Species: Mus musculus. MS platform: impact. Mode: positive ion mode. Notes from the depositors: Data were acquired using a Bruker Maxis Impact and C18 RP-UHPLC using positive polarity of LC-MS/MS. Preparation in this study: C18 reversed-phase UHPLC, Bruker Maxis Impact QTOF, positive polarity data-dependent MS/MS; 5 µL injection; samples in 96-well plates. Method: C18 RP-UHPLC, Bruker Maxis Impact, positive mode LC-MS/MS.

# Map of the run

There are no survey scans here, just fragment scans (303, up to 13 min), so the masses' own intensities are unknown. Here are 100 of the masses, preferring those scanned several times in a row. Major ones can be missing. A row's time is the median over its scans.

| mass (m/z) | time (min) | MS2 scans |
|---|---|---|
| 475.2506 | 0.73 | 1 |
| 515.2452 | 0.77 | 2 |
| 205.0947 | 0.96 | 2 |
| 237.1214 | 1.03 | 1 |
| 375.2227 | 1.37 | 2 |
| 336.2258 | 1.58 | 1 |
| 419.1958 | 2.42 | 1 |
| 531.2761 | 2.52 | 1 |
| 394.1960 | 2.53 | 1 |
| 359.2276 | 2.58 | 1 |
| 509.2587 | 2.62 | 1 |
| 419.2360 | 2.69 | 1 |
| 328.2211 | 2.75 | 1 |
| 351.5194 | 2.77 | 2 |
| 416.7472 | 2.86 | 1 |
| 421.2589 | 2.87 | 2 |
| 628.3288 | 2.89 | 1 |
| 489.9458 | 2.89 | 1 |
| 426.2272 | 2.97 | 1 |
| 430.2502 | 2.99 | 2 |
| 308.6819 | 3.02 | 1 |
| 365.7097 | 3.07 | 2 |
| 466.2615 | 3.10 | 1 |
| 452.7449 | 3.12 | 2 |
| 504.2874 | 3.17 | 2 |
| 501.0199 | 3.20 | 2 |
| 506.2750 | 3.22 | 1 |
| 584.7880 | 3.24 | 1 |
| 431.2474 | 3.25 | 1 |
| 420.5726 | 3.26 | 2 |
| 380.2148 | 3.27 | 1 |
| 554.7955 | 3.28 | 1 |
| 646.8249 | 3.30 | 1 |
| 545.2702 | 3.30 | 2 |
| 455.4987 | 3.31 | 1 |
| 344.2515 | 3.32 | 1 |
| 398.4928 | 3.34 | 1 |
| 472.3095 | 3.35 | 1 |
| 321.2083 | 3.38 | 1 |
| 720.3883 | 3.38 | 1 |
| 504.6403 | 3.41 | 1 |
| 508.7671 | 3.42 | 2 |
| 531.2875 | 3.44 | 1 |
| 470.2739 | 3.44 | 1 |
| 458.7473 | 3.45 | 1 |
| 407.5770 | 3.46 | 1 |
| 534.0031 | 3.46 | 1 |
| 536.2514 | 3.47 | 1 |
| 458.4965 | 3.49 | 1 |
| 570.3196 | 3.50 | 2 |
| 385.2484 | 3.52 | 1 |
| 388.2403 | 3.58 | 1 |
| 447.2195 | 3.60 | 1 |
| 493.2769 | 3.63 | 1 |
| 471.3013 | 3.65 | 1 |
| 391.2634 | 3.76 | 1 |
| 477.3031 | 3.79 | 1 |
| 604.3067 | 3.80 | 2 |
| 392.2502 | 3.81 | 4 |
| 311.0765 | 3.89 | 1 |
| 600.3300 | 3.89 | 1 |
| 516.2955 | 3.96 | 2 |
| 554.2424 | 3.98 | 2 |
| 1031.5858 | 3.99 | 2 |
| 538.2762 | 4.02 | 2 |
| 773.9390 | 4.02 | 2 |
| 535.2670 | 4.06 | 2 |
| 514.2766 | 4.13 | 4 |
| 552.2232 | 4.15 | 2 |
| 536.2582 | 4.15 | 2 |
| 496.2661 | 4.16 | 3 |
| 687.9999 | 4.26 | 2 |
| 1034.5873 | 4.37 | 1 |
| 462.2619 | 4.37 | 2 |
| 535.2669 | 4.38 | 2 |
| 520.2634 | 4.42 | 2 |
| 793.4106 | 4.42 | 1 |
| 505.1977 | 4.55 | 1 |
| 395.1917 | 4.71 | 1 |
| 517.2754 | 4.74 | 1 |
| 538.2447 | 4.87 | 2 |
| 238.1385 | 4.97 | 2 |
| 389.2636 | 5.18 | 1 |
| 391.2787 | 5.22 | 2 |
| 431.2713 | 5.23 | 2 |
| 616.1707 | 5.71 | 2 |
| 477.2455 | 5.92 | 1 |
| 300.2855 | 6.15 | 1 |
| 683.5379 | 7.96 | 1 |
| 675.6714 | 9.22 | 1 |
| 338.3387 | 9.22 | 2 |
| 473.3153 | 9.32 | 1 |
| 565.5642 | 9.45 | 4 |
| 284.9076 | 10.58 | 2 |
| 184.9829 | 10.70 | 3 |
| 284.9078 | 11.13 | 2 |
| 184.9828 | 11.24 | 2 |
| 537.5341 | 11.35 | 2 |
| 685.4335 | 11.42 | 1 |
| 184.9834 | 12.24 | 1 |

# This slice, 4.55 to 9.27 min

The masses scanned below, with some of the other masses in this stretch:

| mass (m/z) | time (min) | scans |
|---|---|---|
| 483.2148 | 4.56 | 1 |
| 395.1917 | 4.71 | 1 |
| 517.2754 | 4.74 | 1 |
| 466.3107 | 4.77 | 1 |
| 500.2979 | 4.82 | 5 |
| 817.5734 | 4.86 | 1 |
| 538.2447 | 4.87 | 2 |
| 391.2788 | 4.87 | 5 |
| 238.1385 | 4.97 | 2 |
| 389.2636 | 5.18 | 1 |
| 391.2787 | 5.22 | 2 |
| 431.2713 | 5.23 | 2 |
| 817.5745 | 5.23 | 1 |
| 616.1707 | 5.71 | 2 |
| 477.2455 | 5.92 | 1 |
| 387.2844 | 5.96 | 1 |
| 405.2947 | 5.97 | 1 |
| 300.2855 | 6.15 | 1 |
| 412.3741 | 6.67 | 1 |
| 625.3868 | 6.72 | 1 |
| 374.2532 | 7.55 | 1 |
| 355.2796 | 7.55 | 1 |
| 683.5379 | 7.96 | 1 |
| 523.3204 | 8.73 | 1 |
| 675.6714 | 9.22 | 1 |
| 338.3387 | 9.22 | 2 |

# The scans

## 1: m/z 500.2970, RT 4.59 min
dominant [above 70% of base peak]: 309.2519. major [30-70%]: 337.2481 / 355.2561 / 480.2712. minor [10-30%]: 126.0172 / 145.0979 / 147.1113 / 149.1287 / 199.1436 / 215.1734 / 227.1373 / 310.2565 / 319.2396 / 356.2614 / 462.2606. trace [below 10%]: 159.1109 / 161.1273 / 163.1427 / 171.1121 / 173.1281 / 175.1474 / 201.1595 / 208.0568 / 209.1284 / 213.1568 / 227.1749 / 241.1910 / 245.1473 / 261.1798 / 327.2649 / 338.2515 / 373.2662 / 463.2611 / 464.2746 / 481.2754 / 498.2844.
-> Fragments with one fitting formula: 163.1427 C7H19N2O2+, 147.1113 C6H15N2O2+.

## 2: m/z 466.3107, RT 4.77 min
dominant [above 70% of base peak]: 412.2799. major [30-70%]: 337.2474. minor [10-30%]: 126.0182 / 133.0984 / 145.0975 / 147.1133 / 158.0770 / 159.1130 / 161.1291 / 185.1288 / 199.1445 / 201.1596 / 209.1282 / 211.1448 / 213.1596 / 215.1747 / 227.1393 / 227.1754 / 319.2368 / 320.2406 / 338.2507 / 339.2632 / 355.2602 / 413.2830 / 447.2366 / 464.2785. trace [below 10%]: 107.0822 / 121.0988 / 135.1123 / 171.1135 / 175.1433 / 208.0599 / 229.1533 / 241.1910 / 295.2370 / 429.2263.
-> Mass differences fit 3 H2O to 412.2799. Fragments with one fitting formula: 126.0182 C5H4NO3+.

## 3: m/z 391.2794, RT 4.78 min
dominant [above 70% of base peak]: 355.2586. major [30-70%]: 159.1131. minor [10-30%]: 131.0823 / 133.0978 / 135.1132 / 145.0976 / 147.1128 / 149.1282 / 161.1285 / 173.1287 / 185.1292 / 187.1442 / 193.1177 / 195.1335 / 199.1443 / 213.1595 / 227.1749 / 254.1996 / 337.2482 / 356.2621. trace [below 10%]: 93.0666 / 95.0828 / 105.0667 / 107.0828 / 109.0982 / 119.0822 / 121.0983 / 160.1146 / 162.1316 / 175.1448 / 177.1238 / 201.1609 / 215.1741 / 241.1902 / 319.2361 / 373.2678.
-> C19H39N2O6+ fits the precursor's mass; [M+H]+ of C19H38N2O6. Structure not assigned.
Annotated peaks:
- 373.2678 = C19H37N2O5+ (H2O lost)
- 355.2586 = C19H35N2O4+ (2 H2O lost)
- 337.2482 = C19H33N2O3+ (3 H2O lost)
- 319.2361 = C19H31N2O2+
- 241.1902 = C13H25N2O2+
- 227.1749 = C12H23N2O2+
- 215.1741 = C11H23N2O2+
- 213.1595 = C11H21N2O2+
- 201.1609 = C10H21N2O2+
- 199.1443 = C10H19N2O2+
- 195.1335 = C7H19N2O4+
- 193.1177 = C7H17N2O4+
- 187.1442 = C9H19N2O2+
- 185.1292 = C9H17N2O2+
- 177.1238 = C7H17N2O3+
- 175.1448 = C8H19N2O2+
- 173.1287 = C8H17N2O2+
- 161.1285 = C7H17N2O2+
- 159.1131 = C7H15N2O2+
- 149.1282 = C6H17N2O2+
- 147.1128 = C6H15N2O2+
- 145.0976 = C6H13N2O2+
- 135.1132 = C5H15N2O2+
- 133.0978 = C5H13N2O2+
- 131.0823 = C5H11N2O2+
- 119.0822 = C4H11N2O2+
- 105.0667 = C3H9N2O2+
- 93.0666 = C2H9N2O2+

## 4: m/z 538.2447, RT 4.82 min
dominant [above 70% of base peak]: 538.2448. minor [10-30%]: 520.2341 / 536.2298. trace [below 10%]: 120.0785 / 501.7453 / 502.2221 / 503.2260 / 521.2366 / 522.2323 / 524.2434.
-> Ranked ion formulas (unconfirmed): C30H36NO8+ 0.59. The first would be C30H35NO8 as [M+H]+. If C30H36NO8+: peaks explained: 520.2341 C30H34NO7+, 502.2221 C30H32NO6+. Mass differences fit H2O to 520.2341, 2 H2O to 502.2221.

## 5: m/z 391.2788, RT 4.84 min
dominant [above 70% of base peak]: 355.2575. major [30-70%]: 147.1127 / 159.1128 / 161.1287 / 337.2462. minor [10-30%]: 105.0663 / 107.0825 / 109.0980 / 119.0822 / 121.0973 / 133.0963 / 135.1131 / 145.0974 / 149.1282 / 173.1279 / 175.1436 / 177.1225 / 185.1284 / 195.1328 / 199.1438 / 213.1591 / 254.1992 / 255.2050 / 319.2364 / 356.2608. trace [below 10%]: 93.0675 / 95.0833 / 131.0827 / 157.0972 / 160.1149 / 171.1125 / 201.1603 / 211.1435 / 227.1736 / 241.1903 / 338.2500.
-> Ranked ion formulas (unconfirmed): C19H39N2O6+ 0.85. The first would be C19H38N2O6 as [M+H]+. If C19H39N2O6+: assigned ions: 355.2575 C19H35N2O4+, 337.2462 C19H33N2O3+, 319.2364 C19H31N2O2+, 255.2050 C14H27N2O2+, 241.1903 C13H25N2O2+, 227.1736 C12H23N2O2+, 213.1591 C11H21N2O2+, 211.1435 C11H19N2O2+, 201.1603 C10H21N2O2+, 199.1438 C10H19N2O2+, 195.1328 C7H19N2O4+, 185.1284 C9H17N2O2+, 177.1225 C7H17N2O3+, 175.1436 C8H19N2O2+, 173.1279 C8H17N2O2+, 171.1125 C8H15N2O2+, 161.1287 C7H17N2O2+, 159.1128 C7H15N2O2+, 157.0972 C7H13N2O2+, 149.1282 C6H17N2O2+, 147.1127 C6H15N2O2+, 145.0974 C6H13N2O2+, 135.1131 C5H15N2O2+, 133.0963 C5H13N2O2+, 121.0973 C4H13N2O2+, 119.0822 C4H11N2O2+, 107.0825 C3H11N2O2+, 105.0663 C3H9N2O2+. Mass differences fit 2 H2O to 355.2575, 3 H2O to 337.2462.

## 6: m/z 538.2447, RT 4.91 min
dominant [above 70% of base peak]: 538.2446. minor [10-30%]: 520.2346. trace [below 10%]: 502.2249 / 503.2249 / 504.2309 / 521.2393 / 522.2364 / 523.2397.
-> Mass differences fit H2O to 520.2346, 2 H2O to 502.2249.

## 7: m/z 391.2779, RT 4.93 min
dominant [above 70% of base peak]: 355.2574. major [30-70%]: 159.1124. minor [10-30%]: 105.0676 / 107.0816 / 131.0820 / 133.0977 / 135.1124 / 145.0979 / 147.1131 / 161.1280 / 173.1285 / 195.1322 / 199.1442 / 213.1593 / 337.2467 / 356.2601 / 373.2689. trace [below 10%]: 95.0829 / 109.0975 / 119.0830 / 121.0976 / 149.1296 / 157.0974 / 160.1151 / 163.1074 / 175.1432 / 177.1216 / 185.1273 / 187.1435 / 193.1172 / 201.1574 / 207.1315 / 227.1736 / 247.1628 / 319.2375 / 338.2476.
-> Ranked ion formulas (unconfirmed): C19H39N2O6+ 0.23. Mass differences fit 2 H2O to 355.2574, 3 H2O to 337.2467.

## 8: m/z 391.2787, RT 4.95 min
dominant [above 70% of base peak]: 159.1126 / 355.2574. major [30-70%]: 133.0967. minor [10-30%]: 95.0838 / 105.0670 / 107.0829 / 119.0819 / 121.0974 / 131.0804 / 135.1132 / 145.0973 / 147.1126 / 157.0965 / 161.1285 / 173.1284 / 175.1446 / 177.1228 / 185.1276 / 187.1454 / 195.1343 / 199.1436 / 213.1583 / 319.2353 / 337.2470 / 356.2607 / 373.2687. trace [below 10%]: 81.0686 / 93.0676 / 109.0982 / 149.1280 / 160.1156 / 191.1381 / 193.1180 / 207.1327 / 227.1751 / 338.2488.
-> Ranked ion formulas (unconfirmed): C19H39N2O6+ 0.33. Mass differences fit H2O to 373.2687, 2 H2O to 355.2574, 3 H2O to 337.2470. Fragments with one fitting formula: 131.0804 C5H11N2O2+.

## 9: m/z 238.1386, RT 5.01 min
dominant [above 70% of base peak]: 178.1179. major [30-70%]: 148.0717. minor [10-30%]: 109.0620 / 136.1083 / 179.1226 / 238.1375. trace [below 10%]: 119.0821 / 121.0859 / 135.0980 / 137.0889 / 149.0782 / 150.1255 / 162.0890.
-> Ranked ion formulas (unconfirmed): C8H20N3O5+ 0.09. Mass differences fit C2H4O2 to 178.1179.

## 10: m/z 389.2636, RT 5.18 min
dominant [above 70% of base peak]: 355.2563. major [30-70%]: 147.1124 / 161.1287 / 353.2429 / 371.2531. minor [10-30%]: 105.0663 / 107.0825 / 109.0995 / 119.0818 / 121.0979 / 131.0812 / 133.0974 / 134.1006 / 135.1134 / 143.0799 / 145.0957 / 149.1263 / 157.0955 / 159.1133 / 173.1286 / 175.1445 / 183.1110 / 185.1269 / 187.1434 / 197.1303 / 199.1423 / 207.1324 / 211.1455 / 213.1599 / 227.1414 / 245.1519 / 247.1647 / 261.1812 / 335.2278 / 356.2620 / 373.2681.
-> Ranked ion formulas (unconfirmed): C19H37N2O6+ 0.85. The first would be C19H36N2O6 as [M+H]+. If C19H37N2O6+: assigned product ions: 371.2531 C19H35N2O5+, 353.2429 C19H33N2O4+, 261.1812 C12H25N2O4+, 247.1647 C11H23N2O4+, 245.1519 C16H21O2+, 227.1414 C16H19O+, 213.1599 C11H21N2O2+, 207.1324 C8H19N2O4+, 199.1423 C10H19N2O2+, 187.1434 C9H19N2O2+, 185.1269 C9H17N2O2+, 183.1110 C9H15N2O2+, 175.1445 C8H19N2O2+, 173.1286 C8H17N2O2+, 161.1287 C7H17N2O2+, 159.1133 C7H15N2O2+, 147.1124 C6H15N2O2+, 145.0957 C6H13N2O2+, 135.1134 C5H15N2O2+, 133.0974 C5H13N2O2+, 131.0812 C5H11N2O2+, 121.0979 C4H13N2O2+, 119.0818 C4H11N2O2+, 107.0825 C3H11N2O2+, 105.0663 C3H9N2O2+. Mass differences fit H2O to 371.2531, 2 H2O to 353.2429.

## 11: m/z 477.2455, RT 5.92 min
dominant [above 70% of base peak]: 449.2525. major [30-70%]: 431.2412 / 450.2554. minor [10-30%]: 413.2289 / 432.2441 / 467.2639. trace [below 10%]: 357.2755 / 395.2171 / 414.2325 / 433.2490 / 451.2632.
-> Mass differences fit CH2O2 to 431.2412, CH2O2 + H2O to 413.2289.

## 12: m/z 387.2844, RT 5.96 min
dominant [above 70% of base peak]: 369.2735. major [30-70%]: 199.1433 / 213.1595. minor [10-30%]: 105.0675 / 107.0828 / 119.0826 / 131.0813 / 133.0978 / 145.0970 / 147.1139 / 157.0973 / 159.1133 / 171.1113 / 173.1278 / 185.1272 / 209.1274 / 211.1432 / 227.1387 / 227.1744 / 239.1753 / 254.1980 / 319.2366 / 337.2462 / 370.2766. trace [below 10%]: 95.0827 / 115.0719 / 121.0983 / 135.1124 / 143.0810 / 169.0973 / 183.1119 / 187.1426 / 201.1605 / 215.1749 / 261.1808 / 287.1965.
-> Formula C20H38N2O5 ([M+H]+), rings plus double bonds: 3. No structure assigned.
Annotated peaks:
- 369.2735 = C20H37N2O4+ (H2O lost)
- 337.2462 = C19H33N2O3+
- 319.2366 = C19H31N2O2+
- 287.1965 = C14H27N2O4+
- 261.1808 = C12H25N2O4+
- 239.1753 = C13H23N2O2+
- 227.1744 = C12H23N2O2+
- 227.1387 = C11H19N2O3+
- 215.1749 = C11H23N2O2+
- 213.1595 = C11H21N2O2+
- 211.1432 = C11H19N2O2+
- 209.1274 = C11H17N2O2+
- 201.1605 = C10H21N2O2+
- 199.1433 = C10H19N2O2+
- 187.1426 = C9H19N2O2+
- 185.1272 = C9H17N2O2+
- 183.1119 = C9H15N2O2+
- 173.1278 = C8H17N2O2+
- 171.1113 = C8H15N2O2+
- 169.0973 = C8H13N2O2+
- 159.1133 = C7H15N2O2+
- 157.0973 = C7H13N2O2+
- 145.0970 = C6H13N2O2+
- 143.0810 = C6H11N2O2+
- 135.1124 = C5H15N2O2+
- 133.0978 = C5H13N2O2+
- 131.0813 = C5H11N2O2+

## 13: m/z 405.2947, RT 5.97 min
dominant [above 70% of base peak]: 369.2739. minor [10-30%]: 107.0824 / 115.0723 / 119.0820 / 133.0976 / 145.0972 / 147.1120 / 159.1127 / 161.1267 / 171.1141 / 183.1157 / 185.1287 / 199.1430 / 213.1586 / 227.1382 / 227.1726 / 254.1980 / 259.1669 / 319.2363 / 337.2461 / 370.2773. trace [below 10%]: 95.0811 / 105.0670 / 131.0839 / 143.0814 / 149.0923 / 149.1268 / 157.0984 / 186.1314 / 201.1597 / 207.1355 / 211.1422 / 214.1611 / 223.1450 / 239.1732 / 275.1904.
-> Ranked ion formulas (unconfirmed): C20H41N2O6+ 0.09. Mass differences fit 2 H2O to 369.2739. Fragments with one fitting formula: 147.1120 C6H15N2O2+.

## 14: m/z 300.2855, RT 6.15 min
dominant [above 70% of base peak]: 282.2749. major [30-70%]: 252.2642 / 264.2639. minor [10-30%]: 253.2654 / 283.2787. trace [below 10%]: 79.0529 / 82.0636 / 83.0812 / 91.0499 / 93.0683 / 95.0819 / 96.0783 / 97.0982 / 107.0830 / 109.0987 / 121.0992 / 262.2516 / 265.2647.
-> Mass differences fit H2O to 282.2749, 2 H2O to 264.2639.

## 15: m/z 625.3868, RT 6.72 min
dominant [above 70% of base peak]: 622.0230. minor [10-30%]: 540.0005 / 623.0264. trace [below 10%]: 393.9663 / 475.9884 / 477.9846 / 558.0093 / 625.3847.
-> Ion formula probably C32H58NaO10+. This ion alone may not settle the call. Much of the strong signal is not assigned to this ion.

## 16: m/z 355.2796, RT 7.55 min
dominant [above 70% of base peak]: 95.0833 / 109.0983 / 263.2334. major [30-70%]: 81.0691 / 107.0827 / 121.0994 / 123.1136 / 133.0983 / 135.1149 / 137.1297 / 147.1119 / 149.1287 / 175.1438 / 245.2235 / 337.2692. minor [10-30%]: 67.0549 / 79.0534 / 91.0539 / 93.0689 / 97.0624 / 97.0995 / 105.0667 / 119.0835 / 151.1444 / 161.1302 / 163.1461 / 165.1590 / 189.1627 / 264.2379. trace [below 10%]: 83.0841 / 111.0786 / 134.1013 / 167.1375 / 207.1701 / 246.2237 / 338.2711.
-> Mass differences fit H2O to 337.2692. Fragments with one fitting formula: 147.1119 C6H15N2O2+, 91.0539 C7H7+, 83.0841 C6H11+, 67.0549 C5H7+.

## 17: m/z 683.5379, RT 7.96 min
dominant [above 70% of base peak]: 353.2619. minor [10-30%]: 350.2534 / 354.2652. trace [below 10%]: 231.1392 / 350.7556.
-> Ion formula probably C38H76NaO8+. This scan alone may not settle the call. Much of the strong signal is not assigned to this ion.

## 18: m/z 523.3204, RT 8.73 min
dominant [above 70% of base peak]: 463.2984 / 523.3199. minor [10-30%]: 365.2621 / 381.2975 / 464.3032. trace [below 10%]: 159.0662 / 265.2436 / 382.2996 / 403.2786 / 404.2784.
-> Ion formula probably C27H48NaO8+. This scan alone may not settle the call.
Annotated peaks:
- 523.3199 = C27H48NaO8+ (precursor)
- 463.2984 = C25H44NaO6+ (C2H4O2 lost)
- 403.2786 = C23H40NaO4+
Chance of each structure for C27H48O8 [M+Na]+:
- 2,3-diacetyloxypropyl 12-acetyloxyoctadecanoate, CCCCCCC(CCCCCCCCCCC(=O)OCC(COC(C)=O)OC(C)=O)OC(C)=O (0.24)
- 1,3-diacetyloxypropan-2-yl 12-acetyloxyoctadecanoate, CCCCCCC(CCCCCCCCCCC(=O)OC(COC(C)=O)COC(C)=O)OC(C)=O (0.04)
- CCCCCCCC(CCCCCCCCCC(=O)OCC(COC(C)=O)OC(C)=O)OC(C)=O (0.04)
- not listed (0.68)

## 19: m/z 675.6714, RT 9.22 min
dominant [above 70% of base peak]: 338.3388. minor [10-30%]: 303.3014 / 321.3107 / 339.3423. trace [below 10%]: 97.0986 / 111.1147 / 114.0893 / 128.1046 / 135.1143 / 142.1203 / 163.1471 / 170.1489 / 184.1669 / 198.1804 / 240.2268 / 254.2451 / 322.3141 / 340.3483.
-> A weak lead: FA 22:1 amide, C22H43NO, [2M+H]+. This ion alone may not settle the call.
Annotated peaks:
- 338.3388 = C22H44NO+
- 303.3014 = C17H39N2O2+

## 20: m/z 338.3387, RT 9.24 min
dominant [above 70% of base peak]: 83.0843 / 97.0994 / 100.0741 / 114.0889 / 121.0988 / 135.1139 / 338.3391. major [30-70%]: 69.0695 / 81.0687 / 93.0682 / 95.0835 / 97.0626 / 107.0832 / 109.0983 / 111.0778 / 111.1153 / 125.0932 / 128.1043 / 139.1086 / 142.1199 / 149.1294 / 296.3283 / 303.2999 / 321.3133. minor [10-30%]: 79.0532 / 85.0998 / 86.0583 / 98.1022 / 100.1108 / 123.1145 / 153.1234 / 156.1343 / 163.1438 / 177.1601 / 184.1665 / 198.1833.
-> Elutes with scan 19, and the two masses fit one molecule, C22H43NO, as [2M+H]+ there and [M+H]+ here. From this scan alone: Mass differences fit NH3 to 321.3133, H2O + NH3 to 303.2999, C2H2O to 296.3283. Fragments with one fitting formula: 100.1108 C6H14N+, 85.0998 C6H13+, 83.0843 C6H11+, 69.0695 C5H9+.

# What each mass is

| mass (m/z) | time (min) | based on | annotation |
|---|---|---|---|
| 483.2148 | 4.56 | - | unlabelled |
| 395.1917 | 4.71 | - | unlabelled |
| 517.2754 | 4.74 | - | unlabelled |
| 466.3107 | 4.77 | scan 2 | unlabelled |
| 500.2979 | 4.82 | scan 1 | unlabelled |
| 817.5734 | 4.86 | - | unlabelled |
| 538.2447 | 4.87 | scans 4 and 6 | unlabelled |
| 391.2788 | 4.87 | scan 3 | probably C19H38N2O6 [M+H]+ |
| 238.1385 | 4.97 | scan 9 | unlabelled |
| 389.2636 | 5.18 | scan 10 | unlabelled |
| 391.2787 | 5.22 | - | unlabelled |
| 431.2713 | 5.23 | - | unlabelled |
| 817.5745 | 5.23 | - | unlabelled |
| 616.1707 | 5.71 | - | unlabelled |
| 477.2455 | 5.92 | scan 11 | unlabelled |
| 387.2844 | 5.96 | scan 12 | probably C20H38N2O5 [M+H]+ |
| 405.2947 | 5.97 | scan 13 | unlabelled |
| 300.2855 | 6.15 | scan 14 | unlabelled |
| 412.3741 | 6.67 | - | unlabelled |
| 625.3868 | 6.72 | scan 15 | tentatively C32H58NaO10+ (the spectrum may be mixed) |
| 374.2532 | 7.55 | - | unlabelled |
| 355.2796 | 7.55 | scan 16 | unlabelled |
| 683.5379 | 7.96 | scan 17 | tentatively C38H76NaO8+ (the spectrum may be mixed) |
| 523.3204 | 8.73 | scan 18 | tentatively C27H48NaO8+ |
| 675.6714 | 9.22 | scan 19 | tentatively FA 22:1 amide, C22H43NO [2M+H]+, usually a lab contaminant |
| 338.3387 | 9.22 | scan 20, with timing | probably [M+H]+ of the molecule that gives 675.6714 (tentatively FA 22:1 amide), usually a lab contaminant |

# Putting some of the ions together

- At 9.22 min, 2 masses probably come from one molecule, tentatively FA 22:1 amide (C22H43NO), usually a lab contaminant: 675.6714 [2M+H]+ and 338.3387 [M+H]+.